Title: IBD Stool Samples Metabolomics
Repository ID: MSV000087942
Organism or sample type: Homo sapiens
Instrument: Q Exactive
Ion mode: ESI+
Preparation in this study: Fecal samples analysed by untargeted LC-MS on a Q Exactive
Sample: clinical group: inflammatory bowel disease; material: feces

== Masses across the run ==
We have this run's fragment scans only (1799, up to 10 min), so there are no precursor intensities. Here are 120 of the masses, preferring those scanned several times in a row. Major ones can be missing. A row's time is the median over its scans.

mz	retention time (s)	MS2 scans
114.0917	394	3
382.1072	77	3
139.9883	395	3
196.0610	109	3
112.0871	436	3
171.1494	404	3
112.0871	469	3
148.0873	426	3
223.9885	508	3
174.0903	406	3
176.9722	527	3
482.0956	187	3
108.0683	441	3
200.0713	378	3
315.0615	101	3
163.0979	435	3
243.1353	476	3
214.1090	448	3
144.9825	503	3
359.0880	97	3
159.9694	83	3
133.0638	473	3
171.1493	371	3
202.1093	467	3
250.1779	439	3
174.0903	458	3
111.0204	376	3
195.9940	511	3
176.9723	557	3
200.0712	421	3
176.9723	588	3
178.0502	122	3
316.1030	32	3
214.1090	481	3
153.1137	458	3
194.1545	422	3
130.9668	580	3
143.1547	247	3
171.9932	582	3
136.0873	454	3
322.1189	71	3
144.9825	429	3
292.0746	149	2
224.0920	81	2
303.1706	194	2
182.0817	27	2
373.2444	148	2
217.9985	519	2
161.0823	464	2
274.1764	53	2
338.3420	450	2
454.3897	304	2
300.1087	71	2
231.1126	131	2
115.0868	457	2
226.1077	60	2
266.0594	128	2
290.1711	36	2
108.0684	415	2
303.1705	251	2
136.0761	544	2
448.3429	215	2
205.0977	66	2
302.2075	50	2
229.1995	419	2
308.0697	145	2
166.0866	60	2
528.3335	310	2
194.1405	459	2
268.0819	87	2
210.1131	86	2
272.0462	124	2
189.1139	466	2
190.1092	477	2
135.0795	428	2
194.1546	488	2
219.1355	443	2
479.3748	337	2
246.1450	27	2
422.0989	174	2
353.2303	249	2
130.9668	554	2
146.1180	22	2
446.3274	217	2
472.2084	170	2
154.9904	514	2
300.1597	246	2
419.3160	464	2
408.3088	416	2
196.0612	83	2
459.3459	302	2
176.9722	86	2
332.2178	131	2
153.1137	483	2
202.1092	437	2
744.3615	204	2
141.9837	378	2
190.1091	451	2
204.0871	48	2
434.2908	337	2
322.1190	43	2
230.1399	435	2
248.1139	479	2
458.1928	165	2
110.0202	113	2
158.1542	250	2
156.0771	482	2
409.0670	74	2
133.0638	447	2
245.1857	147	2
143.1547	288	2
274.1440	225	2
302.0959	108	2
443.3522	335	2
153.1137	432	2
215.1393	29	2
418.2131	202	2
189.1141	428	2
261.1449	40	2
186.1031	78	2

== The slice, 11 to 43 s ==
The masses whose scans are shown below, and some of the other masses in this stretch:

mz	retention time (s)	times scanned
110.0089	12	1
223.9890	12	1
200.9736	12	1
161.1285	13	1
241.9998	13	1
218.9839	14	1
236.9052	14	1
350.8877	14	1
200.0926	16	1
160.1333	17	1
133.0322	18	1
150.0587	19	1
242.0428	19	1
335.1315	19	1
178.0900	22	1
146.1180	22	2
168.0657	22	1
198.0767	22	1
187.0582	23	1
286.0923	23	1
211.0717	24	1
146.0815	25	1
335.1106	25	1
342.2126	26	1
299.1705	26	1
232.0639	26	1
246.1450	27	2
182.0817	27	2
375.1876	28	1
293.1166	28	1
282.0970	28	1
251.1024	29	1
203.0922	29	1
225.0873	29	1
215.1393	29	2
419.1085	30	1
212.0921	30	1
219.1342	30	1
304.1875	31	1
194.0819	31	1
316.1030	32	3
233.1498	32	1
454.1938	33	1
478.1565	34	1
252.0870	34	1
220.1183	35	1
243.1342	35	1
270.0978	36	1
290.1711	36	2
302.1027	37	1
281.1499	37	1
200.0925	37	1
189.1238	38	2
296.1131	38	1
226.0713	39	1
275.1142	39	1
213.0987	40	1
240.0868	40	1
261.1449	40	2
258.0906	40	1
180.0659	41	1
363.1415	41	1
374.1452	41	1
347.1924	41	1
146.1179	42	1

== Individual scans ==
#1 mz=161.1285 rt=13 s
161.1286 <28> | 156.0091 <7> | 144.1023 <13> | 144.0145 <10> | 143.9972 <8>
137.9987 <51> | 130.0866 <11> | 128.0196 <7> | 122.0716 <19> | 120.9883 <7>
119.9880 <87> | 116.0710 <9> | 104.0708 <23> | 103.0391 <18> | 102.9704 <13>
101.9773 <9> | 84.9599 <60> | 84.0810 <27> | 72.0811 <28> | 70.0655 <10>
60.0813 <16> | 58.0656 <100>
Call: The ion is C7H17N2O2+. Some main peaks are unassigned, so the spectrum may be mixed.

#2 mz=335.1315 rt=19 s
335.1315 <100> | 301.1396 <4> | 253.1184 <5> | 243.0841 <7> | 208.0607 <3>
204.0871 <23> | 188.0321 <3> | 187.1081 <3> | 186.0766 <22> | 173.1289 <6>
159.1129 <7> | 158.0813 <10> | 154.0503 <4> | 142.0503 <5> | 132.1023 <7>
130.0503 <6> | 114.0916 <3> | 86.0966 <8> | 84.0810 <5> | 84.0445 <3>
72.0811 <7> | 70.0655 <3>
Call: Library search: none. Candidate ion formulas, none certain: C10H19N6O7+ 0.09. Fragments with one fitting formula: 173.1289 C8H17N2O2+, 159.1129 C7H15N2O2+, 158.0813 C7H12NO3+, 154.0503 C7H8NO3+, 142.0503 C6H8NO3+, 132.1023 C6H14NO2+, 130.0503 C5H8NO3+, 114.0916 C6H12NO+, 86.0966 C5H12N+, 84.0810 C5H10N+, 84.0445 C4H6NO+, 72.0811 C4H10N+, 70.0655 C4H8N+. Possible markers: 86.0966 (leucine or isoleucine immonium), 84.0810 (lysine or pipecolate immonium), 84.0445 (glutamate or glutamine fragment).

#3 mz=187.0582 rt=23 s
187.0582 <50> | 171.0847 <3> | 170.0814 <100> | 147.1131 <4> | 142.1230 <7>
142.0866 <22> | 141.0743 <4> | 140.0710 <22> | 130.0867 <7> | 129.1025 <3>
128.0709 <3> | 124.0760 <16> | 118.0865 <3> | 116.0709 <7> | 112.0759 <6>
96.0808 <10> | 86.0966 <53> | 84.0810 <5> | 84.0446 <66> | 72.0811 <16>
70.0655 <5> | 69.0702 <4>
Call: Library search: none. No formula scored well. Fragments with one fitting formula: 84.0446 C4H6NO+. Possible markers: 84.0446 (glutamate or glutamine fragment).

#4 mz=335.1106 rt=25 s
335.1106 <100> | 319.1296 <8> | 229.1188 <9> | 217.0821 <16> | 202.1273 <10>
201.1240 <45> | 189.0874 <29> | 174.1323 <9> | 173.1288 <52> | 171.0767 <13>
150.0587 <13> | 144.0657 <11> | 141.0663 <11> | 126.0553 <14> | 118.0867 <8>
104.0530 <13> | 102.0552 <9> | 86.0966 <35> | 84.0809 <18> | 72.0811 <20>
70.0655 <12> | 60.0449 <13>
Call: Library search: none. No formula scored well. Fragments with one fitting formula: 173.1288 C8H17N2O2+, 171.0767 C7H11N2O3+, 144.0657 C6H10NO3+, 141.0663 C6H9N2O2+, 126.0553 C6H8NO2+, 118.0867 C5H12NO2+, 102.0552 C4H8NO2+, 86.0966 C5H12N+, 84.0809 C5H10N+, 72.0811 C4H10N+, 70.0655 C4H8N+, 60.0449 C2H6NO+. Possible markers: 86.0966 (leucine or isoleucine immonium), 84.0809 (lysine or pipecolate immonium), 70.0655 (proline immonium).

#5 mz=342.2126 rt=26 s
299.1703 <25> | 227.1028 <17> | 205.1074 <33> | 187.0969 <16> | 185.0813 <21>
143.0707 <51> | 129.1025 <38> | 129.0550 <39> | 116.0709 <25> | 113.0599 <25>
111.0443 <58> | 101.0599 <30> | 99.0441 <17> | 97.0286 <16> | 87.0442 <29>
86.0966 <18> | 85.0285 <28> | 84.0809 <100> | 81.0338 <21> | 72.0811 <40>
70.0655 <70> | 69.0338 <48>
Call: Best ion formula, uncertain: C14H32NO8+. This spectrum alone may not be enough to confirm it.
Peaks: 299.1703 C12H27O8+ (loss of C2H5N); 187.0969 C9H15O4+; 185.0813 C9H13O4+; 143.0707 C7H11O3+; 129.0550 C6H9O3+; 113.0599 C6H9O2+; 111.0443 C6H7O2+; 101.0599 C5H9O2+; 99.0441 C5H7O2+; 97.0286 C5H5O2+; 87.0442 C4H7O2+; 85.0285 C4H5O2+; 81.0338 C5H5O+; 69.0338 C4H5O+

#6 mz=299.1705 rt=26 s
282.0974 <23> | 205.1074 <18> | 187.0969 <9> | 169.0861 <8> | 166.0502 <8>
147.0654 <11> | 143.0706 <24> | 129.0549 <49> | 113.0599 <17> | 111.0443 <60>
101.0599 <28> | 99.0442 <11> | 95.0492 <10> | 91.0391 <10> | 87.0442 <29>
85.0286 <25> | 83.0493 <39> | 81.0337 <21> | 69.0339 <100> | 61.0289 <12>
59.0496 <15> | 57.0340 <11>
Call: Best ion formula, uncertain: C12H27O8+.
Peaks: 205.1074 C9H17O5+; 187.0969 C9H15O4+; 169.0861 C9H13O3+; 147.0654 C6H11O4+; 143.0706 C7H11O3+; 129.0549 C6H9O3+; 113.0599 C6H9O2+; 111.0443 C6H7O2+; 101.0599 C5H9O2+; 99.0442 C5H7O2+; 95.0492 C6H7O+; 91.0391 C3H7O3+; 87.0442 C4H7O2+; 85.0286 C4H5O2+; 83.0493 C5H7O+; 81.0337 C5H5O+; 69.0339 C4H5O+; 61.0289 C2H5O2+; 59.0496 C3H7O+; 57.0340 C3H5O+

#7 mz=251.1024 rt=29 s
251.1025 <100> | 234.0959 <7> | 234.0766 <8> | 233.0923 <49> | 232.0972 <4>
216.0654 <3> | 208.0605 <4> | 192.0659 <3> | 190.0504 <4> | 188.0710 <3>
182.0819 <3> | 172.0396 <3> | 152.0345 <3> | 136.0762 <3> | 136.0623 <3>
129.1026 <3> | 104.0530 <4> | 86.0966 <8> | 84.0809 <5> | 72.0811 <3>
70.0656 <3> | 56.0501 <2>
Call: Best ion formula, uncertain: C12H15N2O4+.
Peaks: 251.1025 C12H15N2O4+ precursor; 234.0766 C12H12NO4+ (loss of NH3); 233.0923 C12H13N2O3+ (loss of H2O); 216.0654 C12H10NO3+ (loss of H2O + NH3); 208.0605 C10H10NO4+ (loss of C2H5N); 192.0659 C10H10NO3+ (loss of C2H5NO); 190.0504 C10H8NO3+ (loss of C2H7NO); 188.0710 C11H10NO2+ (loss of CH5NO2); 182.0819 C9H12NO3+ (loss of C3H3NO); 172.0396 C10H6NO2+; 152.0345 C7H6NO3+ (loss of C5H9NO); 136.0762 C8H10NO+; 84.0809 C5H10N+; 72.0811 C4H10N+; 70.0656 C4H8N+; 56.0501 C3H6N+

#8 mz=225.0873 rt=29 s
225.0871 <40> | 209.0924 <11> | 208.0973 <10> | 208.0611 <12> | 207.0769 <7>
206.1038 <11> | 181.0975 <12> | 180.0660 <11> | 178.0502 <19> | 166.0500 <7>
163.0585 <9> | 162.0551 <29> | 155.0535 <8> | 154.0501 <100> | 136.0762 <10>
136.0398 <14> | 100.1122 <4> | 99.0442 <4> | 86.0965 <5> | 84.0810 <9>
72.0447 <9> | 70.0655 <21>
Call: Likely formula C10H12N2O4 ([M+H]+, ion C10H13N2O4+).
Chance of each structure for C10H12N2O4 [M+H]+: 3-(3-aminopropanoylamino)-4-hydroxybenzoic acid, NCCC(=O)Nc1cc(C(=O)O)ccc1O 18%; 5-(3-aminopropanoylamino)-2-hydroxybenzoic acid, NCCC(=O)Nc1ccc(O)c(C(=O)O)c1 11%; NCCC(=O)c1cc(O)c(O)cc1NC=O (in silico) 3%; other 68%
Peaks: 225.0871 C10H13N2O4+ precursor; 208.0611 C10H10NO4+ (loss of NH3); 207.0769 C10H11N2O3+ (loss of H2O); 181.0975 C9H13N2O2+ (loss of CO2); 180.0660 C9H10NO3+ (loss of CH3NO); 178.0502 C9H8NO3+ (loss of CH5NO); 166.0500 C8H8NO3+ (loss of C2H5NO); 162.0551 C9H8NO2+ (loss of CH5NO2); 154.0501 C7H8NO3+ (loss of C3H5NO); 136.0762 C8H10NO+ (loss of C2H3NO3); 136.0398 C7H6NO2+ (loss of C3H7NO2); 99.0442 C5H7O2+; 84.0810 C5H10N+; 72.0447 C3H6NO+; 70.0655 C4H8N+

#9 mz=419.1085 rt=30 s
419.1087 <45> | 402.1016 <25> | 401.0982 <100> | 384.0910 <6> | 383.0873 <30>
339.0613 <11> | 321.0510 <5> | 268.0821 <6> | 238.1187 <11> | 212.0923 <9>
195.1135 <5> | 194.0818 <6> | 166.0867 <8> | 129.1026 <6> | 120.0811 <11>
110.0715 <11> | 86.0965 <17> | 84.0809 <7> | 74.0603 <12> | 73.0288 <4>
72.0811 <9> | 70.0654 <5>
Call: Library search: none. Candidate ion formulas, none certain: C19H19N2O9+ 0.86. The first would be C19H18N2O9 as [M+H]+. Under C19H19N2O9+: fragment formulas: 401.0982 C19H17N2O8+, 383.0873 C19H15N2O7+, 339.0613 C17H11N2O6+, 321.0510 C17H9N2O5+, 268.0821 C12H14NO6+, 212.0923 C10H14NO4+, 194.0818 C10H12NO3+, 166.0867 C9H12NO2+, 120.0811 C8H10N+, 86.0965 C5H12N+, 84.0809 C5H10N+, 74.0603 C3H8NO+, 72.0811 C4H10N+, 70.0654 C4H8N+. Losses from the precursor: H2O to 401.0982, 2 H2O to 383.0873.

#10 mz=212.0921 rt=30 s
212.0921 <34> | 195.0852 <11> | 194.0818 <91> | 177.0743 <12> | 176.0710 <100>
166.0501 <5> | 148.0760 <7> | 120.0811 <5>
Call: The ion is C10H14NO4+. Likely class: Benzene and substituted derivatives.
Peaks: 212.0921 C10H14NO4+ precursor; 194.0818 C10H12NO3+ (loss of H2O); 176.0710 C10H10NO2+ (loss of 2 H2O); 166.0501 C8H8NO3+ (loss of C2H6O); 148.0760 C9H10NO+ (loss of CH2O2 + H2O); 120.0811 C8H10N+ (loss of C2H4O4)

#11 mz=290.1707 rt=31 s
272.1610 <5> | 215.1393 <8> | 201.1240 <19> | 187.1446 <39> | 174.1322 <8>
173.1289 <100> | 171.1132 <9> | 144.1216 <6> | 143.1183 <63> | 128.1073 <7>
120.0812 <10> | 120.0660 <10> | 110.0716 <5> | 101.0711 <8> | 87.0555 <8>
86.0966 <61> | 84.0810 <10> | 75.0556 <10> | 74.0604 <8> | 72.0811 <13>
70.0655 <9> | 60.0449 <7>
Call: Likely formula C12H23N3O5 ([M+H]+, ion C12H24N3O5+).
Chance of each structure for C12H23N3O5 [M+H]+: Leu-Ser-Ala, CC(C)CC(N)C(=O)NC(CO)C(=O)NC(C)C(=O)O 16%; Ile-Ser-Ala, CCC(C)C(N)C(=O)NC(CO)C(=O)NC(C)C(=O)O 5%; other 79%
Peaks: 272.1610 C12H22N3O4+ (loss of H2O); 215.1393 C10H19N2O3+ (loss of C2H5NO2); 201.1240 C9H17N2O3+ (loss of C3H7NO2); 187.1446 C9H19N2O2+; 173.1289 C8H17N2O2+; 171.1132 C8H15N2O2+; 143.1183 C7H15N2O+; 128.1073 C7H14NO+; 120.0812 C8H10N+; 120.0660 C4H10NO3+; 110.0716 C5H8N3+; 101.0711 C4H9N2O+; 87.0555 C3H7N2O+; 86.0966 C5H12N+; 84.0810 C5H10N+; 75.0556 C2H7N2O+; 74.0604 C3H8NO+; 72.0811 C4H10N+; 70.0655 C4H8N+; 60.0449 C2H6NO+

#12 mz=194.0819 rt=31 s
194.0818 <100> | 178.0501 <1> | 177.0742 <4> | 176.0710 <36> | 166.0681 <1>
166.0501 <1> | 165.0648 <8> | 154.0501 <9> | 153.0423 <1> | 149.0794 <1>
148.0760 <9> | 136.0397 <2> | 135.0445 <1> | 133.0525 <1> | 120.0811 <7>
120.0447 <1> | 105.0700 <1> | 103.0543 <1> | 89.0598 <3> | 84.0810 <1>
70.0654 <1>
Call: The ion is C10H12NO3+.
Peaks: 194.0818 C10H12NO3+ precursor; 176.0710 C10H10NO2+ (loss of H2O); 154.0501 C7H8NO3+ (loss of C3H4); 148.0760 C9H10NO+ (loss of CH2O2); 136.0397 C7H6NO2+ (loss of C3H6O); 120.0811 C8H10N+ (loss of C2H2O3); 89.0598 C4H9O2+

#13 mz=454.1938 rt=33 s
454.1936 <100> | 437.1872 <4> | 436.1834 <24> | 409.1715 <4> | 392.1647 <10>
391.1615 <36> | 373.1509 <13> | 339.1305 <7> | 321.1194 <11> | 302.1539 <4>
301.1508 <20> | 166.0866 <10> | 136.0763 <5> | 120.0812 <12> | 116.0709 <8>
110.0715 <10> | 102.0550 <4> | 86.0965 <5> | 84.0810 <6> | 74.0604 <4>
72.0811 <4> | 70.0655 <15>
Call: Best ion formula, uncertain: C19H28N5O8+.
Peaks: 454.1936 C19H28N5O8+ precursor; 436.1834 C19H26N5O7+ (loss of H2O); 409.1715 C18H25N4O7+ (loss of CH3NO); 391.1615 C18H23N4O6+ (loss of CH5NO2); 373.1509 C18H21N4O5+; 339.1305 C14H19N4O6+; 321.1194 C14H17N4O5+; 301.1508 C12H21N4O5+; 166.0866 C9H12NO2+; 136.0763 C8H10NO+; 120.0812 C8H10N+; 116.0709 C5H10NO2+; 110.0715 C5H8N3+; 102.0550 C4H8NO2+; 86.0965 C5H12N+; 84.0810 C5H10N+; 74.0604 C3H8NO+; 72.0811 C4H10N+; 70.0655 C4H8N+

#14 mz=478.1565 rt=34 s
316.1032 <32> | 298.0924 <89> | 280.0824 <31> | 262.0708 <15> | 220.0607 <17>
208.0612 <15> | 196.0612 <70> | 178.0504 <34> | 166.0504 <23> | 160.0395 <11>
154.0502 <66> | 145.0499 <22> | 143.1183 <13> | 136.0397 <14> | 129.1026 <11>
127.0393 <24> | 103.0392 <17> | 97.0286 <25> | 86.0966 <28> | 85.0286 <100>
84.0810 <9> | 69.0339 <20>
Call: The ion is C19H28NO13+.
Peaks: 316.1032 C13H18NO8+; 298.0924 C13H16NO7+; 280.0824 C13H14NO6+; 262.0708 C13H12NO5+; 220.0607 C11H10NO4+; 208.0612 C10H10NO4+; 196.0612 C9H10NO4+; 178.0504 C9H8NO3+; 166.0504 C8H8NO3+; 160.0395 C9H6NO2+; 154.0502 C7H8NO3+; 145.0499 C6H9O4+; 136.0397 C7H6NO2+; 127.0393 C6H7O3+; 103.0392 C4H7O3+; 97.0286 C5H5O2+; 86.0966 C5H12N+; 85.0286 C4H5O2+; 84.0810 C5H10N+; 69.0339 C4H5O+

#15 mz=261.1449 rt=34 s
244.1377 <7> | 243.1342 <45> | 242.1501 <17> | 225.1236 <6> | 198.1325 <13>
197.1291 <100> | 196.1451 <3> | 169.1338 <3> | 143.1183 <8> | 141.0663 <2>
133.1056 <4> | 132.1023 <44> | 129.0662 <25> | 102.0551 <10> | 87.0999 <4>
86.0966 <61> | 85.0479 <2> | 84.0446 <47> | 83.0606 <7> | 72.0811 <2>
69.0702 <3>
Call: Likely formula C11H20N2O5 ([M+H]+, ion C11H21N2O5+).
Chance of each structure for C11H20N2O5 [M+H]+: glutamylisoleucine, CCC(C)C(NC(=O)C(N)CCC(=O)O)C(=O)O 43%; Glu-Leu, CC(C)CC(NC(=O)C(N)CCC(=O)O)C(=O)O 3%; gamma-Glu-Ile, CCC(C)C(NC(=O)CCC(N)C(=O)O)C(=O)O 3%; other 51%
Peaks: 243.1342 C11H19N2O4+ (loss of H2O); 225.1236 C11H17N2O3+ (loss of 2 H2O); 197.1291 C10H17N2O2+ (loss of CH2O2 + H2O); 143.1183 C7H15N2O+; 132.1023 C6H14NO2+; 129.0662 C5H9N2O2+; 102.0551 C4H8NO2+; 86.0966 C5H12N+; 84.0446 C4H6NO+; 83.0606 C4H7N2+

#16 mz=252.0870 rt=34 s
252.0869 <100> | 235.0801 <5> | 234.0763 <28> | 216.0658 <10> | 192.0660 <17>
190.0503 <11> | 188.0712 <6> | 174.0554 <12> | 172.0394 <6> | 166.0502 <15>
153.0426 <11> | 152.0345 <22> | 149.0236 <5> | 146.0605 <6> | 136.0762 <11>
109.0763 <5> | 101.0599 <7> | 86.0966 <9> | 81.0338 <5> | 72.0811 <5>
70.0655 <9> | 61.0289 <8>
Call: The ion is C12H14NO5+.
Peaks: 252.0869 C12H14NO5+ precursor; 234.0763 C12H12NO4+ (loss of H2O); 216.0658 C12H10NO3+ (loss of 2 H2O); 192.0660 C10H10NO3+ (loss of C2H4O2); 190.0503 C10H8NO3+ (loss of C2H6O2); 188.0712 C11H10NO2+ (loss of CH2O2 + H2O); 174.0554 C10H8NO2+ (loss of C2H6O3); 172.0394 C10H6NO2+; 166.0502 C8H8NO3+ (loss of C4H6O2); 153.0426 C7H7NO3+•; 152.0345 C7H6NO3+; 149.0236 C8H5O3+; 146.0605 C9H8NO+; 136.0762 C8H10NO+; 101.0599 C5H9O2+; 81.0338 C5H5O+; 72.0811 C4H10N+; 70.0655 C4H8N+; 61.0289 C2H5O2+

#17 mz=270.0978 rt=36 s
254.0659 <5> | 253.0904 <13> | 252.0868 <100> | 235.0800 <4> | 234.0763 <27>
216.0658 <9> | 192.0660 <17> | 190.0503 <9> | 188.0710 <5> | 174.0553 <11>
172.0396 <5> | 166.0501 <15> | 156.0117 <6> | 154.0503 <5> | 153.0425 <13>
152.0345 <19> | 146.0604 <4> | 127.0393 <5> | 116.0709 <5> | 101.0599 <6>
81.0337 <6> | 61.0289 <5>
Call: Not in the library, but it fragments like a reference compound (O=C(O)c1ccc(O)c(NCC(O)C(O)CO)c1) offset by +12.0000 = +C. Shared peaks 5, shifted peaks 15. Ion C12H16NO6+, neutral C12H15NO6. The formula is firmer than the structure.
Peaks: 252.0868 C12H14NO5+ (loss of H2O); 234.0763 C12H12NO4+ (loss of 2 H2O); 216.0658 C12H10NO3+ (loss of 3 H2O); 192.0660 C10H10NO3+ (loss of C2H6O3); 190.0503 C10H8NO3+; 188.0710 C11H10NO2+; 174.0553 C10H8NO2+; 172.0396 C10H6NO2+; 166.0501 C8H8NO3+; 154.0503 C7H8NO3+; 153.0425 C7H7NO3+•; 152.0345 C7H6NO3+; 146.0604 C9H8NO+; 81.0337 C5H5O+; 61.0289 C2H5O2+

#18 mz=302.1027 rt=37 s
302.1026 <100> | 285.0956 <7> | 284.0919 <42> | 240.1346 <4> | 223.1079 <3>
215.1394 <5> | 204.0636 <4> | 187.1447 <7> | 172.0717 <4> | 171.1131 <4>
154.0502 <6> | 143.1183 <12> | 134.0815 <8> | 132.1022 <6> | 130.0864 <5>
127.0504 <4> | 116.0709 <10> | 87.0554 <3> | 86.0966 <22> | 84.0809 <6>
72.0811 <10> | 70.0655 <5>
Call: Best ion formula, uncertain: C16H16NO5+.
Peaks: 302.1026 C16H16NO5+ precursor; 284.0919 C16H14NO4+ (loss of H2O); 154.0502 C7H8NO3+; 116.0709 C5H10NO2+; 84.0809 C5H10N+; 72.0811 C4H10N+; 70.0655 C4H8N+

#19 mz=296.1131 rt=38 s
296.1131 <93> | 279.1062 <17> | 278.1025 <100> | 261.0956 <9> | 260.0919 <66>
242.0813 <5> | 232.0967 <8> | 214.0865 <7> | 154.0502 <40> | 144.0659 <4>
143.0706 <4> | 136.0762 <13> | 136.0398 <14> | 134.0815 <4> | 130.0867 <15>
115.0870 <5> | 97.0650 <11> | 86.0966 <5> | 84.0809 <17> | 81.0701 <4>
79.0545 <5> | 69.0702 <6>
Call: Likely formula C14H17NO6 ([M+H]+, ion C14H18NO6+).
Chance of each structure for C14H17NO6 [M+H]+: O=C(O)CCCCCC(=O)Nc1ccc(O)c(C(=O)O)c1 (in silico) 22%; O=C(CC1OCCCC1O)Nc1ccc(O)c(C(=O)O)c1 5%; other 73%
Peaks: 296.1131 C14H18NO6+ precursor; 278.1025 C14H16NO5+ (loss of H2O); 260.0919 C14H14NO4+ (loss of 2 H2O); 242.0813 C14H12NO3+ (loss of 3 H2O); 232.0967 C13H14NO3+ (loss of CH2O2 + H2O); 214.0865 C13H12NO2+; 154.0502 C7H8NO3+; 144.0659 C6H10NO3+; 136.0762 C8H10NO+; 136.0398 C7H6NO2+; 134.0815 C5H12NO3+; 130.0867 C6H12NO2+; 97.0650 C6H9O+; 86.0966 C5H12N+; 84.0809 C5H10N+; 79.0545 C6H7+; 69.0702 C5H9+

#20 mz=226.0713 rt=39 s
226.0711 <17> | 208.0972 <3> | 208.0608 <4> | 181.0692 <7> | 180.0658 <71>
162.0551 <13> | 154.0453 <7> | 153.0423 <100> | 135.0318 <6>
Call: Likely formula C10H11NO5 ([M+H]+, ion C10H12NO5+).
Peaks: 226.0711 C10H12NO5+ precursor; 180.0658 C9H10NO3+ (loss of CH2O2); 162.0551 C9H8NO2+ (loss of CH2O2 + H2O); 153.0423 C7H7NO3+•

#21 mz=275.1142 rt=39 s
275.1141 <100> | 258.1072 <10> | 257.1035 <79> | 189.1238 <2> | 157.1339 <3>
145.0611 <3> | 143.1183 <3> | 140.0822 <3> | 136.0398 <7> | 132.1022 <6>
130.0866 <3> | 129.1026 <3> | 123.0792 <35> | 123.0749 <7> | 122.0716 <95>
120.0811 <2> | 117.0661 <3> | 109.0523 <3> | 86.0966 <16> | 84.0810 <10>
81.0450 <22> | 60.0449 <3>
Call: Likely formula C13H14N4O3 ([M+H]+, ion C13H15N4O3+).
Chance of each structure for C13H14N4O3 [M+H]+: Cc1ncc(CNc2cc(C(=O)O)ccc2O)c(N)n1 (in silico) 10%; other 90%
Peaks: 275.1141 C13H15N4O3+ precursor; 257.1035 C13H13N4O2+ (loss of H2O); 136.0398 C7H6NO2+; 123.0792 C6H9N3+•; 122.0716 C6H8N3+; 84.0810 C5H10N+; 81.0450 C4H5N2+

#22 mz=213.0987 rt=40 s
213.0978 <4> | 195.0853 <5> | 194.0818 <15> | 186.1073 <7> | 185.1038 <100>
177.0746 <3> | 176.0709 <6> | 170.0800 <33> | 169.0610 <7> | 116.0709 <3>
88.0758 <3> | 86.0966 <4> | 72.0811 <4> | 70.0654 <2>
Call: Likely formula C8H12N4O3 ([M+H]+, ion C8H13N4O3+).
Chance of each structure for C8H12N4O3 [M+H]+: CN(C=O)c1c(N)n(C)c(=O)n(C)c1=O 49%; other 51%
Peaks: 213.0978 C8H13N4O3+ precursor; 185.1038 C7H13N4O2+ (loss of CO); 170.0800 C6H10N4O2+•; 169.0610 C7H9N2O3+ (loss of CH4N2); 86.0966 C5H12N+; 72.0811 C4H10N+

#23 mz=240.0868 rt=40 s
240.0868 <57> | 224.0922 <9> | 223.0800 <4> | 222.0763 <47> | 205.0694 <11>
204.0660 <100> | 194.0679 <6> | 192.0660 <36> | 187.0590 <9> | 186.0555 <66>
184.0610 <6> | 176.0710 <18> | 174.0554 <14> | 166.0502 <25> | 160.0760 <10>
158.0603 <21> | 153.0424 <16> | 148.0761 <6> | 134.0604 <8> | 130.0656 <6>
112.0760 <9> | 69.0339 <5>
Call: Level 3: related to the [M+H]+ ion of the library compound, O=C(O)c1cccc(O)c1NCC(O)CO, with +C (+12.0000 Da). 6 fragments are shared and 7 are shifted. So [M+H]+ of C11H13NO5. Treat the relationship as a lead only.
Peaks: 240.0868 C11H14NO5+ precursor; 222.0763 C11H12NO4+ (loss of H2O); 204.0660 C11H10NO3+ (loss of 2 H2O); 192.0660 C10H10NO3+ (loss of CH4O2); 186.0555 C11H8NO2+ (loss of 3 H2O); 176.0710 C10H10NO2+ (loss of CH2O2 + H2O); 174.0554 C10H8NO2+; 166.0502 C8H8NO3+ (loss of C3H6O2); 160.0760 C10H10NO+ (loss of CH4O4); 158.0603 C10H8NO+; 148.0761 C9H10NO+ (loss of C2H4O4); 134.0604 C8H8NO+

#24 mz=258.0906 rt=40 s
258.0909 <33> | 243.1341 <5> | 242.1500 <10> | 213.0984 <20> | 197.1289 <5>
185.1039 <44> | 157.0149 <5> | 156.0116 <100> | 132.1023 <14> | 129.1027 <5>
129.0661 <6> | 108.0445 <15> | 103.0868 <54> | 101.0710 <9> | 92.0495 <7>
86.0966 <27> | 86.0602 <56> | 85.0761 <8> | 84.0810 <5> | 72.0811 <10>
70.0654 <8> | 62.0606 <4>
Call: Likely formula C10H15N3O3S ([M+H]+, ion C10H16N3O3S+). A better scan would help confirm this.
Peaks: 258.0909 C10H16N3O3S+ precursor; 156.0116 C6H6NO2S+; 132.1023 C6H14NO2+; 129.1027 C6H13N2O+; 129.0661 C5H9N2O2+; 108.0445 C6H6NO+; 103.0868 C4H11N2O+; 101.0710 C4H9N2O+; 92.0495 C6H6N+; 86.0966 C5H12N+; 86.0602 C4H8NO+; 85.0761 C4H9N2+; 84.0810 C5H10N+; 72.0811 C4H10N+; 70.0654 C4H8N+; 62.0606 C2H8NO+

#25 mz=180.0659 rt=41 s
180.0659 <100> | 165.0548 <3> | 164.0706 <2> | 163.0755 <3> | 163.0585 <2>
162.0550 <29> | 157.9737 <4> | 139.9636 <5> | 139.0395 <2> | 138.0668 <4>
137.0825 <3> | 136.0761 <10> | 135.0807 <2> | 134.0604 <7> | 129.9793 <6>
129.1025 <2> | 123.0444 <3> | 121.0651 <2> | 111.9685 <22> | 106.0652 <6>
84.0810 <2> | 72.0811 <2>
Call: The ion is C9H10NO3+. Possibly formed in the source.
Peaks: 180.0659 C9H10NO3+ precursor; 162.0550 C9H8NO2+ (loss of H2O); 139.0395 C7H7O3+ (loss of C2H3N); 136.0761 C8H10NO+ (loss of CO2); 134.0604 C8H8NO+ (loss of CH2O2); 123.0444 C7H7O2+ (loss of C2H3NO); 121.0651 C8H9O+ (loss of CHNO2); 106.0652 C7H8N+ (loss of C2H2O3)

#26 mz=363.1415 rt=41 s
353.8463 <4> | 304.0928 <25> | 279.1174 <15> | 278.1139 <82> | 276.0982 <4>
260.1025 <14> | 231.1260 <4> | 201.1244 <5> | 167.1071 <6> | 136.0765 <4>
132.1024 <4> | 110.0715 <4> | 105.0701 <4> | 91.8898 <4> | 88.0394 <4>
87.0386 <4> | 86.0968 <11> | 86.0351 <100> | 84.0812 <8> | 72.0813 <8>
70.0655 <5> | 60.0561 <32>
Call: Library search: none. No formula scored well. Fragments with one fitting formula: 167.1071 C10H15O2+, 86.0968 C5H12N+, 84.0812 C5H10N+, 72.0813 C4H10N+.

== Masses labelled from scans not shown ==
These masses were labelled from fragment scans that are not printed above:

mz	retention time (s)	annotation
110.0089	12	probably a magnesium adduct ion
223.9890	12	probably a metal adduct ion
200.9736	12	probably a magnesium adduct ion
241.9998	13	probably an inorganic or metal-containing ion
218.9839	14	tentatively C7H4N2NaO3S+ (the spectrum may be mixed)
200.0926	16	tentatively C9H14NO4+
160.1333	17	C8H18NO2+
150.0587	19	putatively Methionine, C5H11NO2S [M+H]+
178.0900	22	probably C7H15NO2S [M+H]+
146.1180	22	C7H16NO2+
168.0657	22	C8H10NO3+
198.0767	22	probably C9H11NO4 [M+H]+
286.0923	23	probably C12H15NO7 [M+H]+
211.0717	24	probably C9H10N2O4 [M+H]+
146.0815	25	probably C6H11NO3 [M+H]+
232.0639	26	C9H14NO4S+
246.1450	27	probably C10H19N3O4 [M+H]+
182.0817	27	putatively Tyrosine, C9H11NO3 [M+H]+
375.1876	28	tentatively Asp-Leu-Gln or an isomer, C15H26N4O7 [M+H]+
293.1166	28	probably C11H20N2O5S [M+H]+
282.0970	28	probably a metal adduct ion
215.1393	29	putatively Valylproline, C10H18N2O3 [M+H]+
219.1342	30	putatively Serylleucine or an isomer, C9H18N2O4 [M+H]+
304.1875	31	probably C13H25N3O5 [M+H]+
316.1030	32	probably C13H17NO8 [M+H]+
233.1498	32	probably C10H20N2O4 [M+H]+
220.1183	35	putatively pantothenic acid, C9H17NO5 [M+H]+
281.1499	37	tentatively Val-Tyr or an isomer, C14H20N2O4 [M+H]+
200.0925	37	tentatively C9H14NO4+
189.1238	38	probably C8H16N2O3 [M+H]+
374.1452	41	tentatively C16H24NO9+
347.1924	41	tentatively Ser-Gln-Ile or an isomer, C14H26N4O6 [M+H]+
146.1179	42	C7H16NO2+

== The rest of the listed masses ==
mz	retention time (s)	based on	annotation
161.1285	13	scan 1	probably C7H17N2O2+ (the spectrum may be mixed)
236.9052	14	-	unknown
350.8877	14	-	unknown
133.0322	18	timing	probably [M+H-NH3]+ of the molecule that gives 150.0587 (putatively Methionine)
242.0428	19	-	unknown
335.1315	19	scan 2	unknown
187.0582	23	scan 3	unknown
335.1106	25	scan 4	unknown
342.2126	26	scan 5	tentatively C14H32NO8+
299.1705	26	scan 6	tentatively C12H27O8+
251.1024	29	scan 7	tentatively C12H15N2O4+
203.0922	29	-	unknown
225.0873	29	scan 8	probably C10H12N2O4 [M+H]+
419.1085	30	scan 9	unknown
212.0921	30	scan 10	C10H14NO4+
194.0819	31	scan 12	C10H12NO3+
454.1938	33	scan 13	tentatively C19H28N5O8+
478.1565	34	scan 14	C19H28NO13+
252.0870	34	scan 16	C12H14NO5+
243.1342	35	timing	probably [M+H-H2O]+ of the molecule that gives 261.1449 (C11H20N2O5)
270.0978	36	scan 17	C12H16NO6+
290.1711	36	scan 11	probably C12H23N3O5 [M+H]+
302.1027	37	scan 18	tentatively C16H16NO5+
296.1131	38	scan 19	probably C14H17NO6 [M+H]+
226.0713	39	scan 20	probably C10H11NO5 [M+H]+
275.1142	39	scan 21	probably C13H14N4O3 [M+H]+
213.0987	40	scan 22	probably C8H12N4O3 [M+H]+
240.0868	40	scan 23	probably C11H13NO5 [M+H]+
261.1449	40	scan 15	probably C11H20N2O5 [M+H]+
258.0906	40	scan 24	probably C10H15N3O3S [M+H]+
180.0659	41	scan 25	C9H10NO3+
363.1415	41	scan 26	unknown

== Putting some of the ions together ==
- At 19 s, 2 masses probably come from one molecule, putatively Methionine (C5H11NO2S): 150.0587 [M+H]+ and 133.0322 [M+H-NH3]+.
- At 40 s, 2 masses probably come from one molecule, C11H20N2O5: 261.1449 [M+H]+ and 243.1342 [M+H-H2O]+.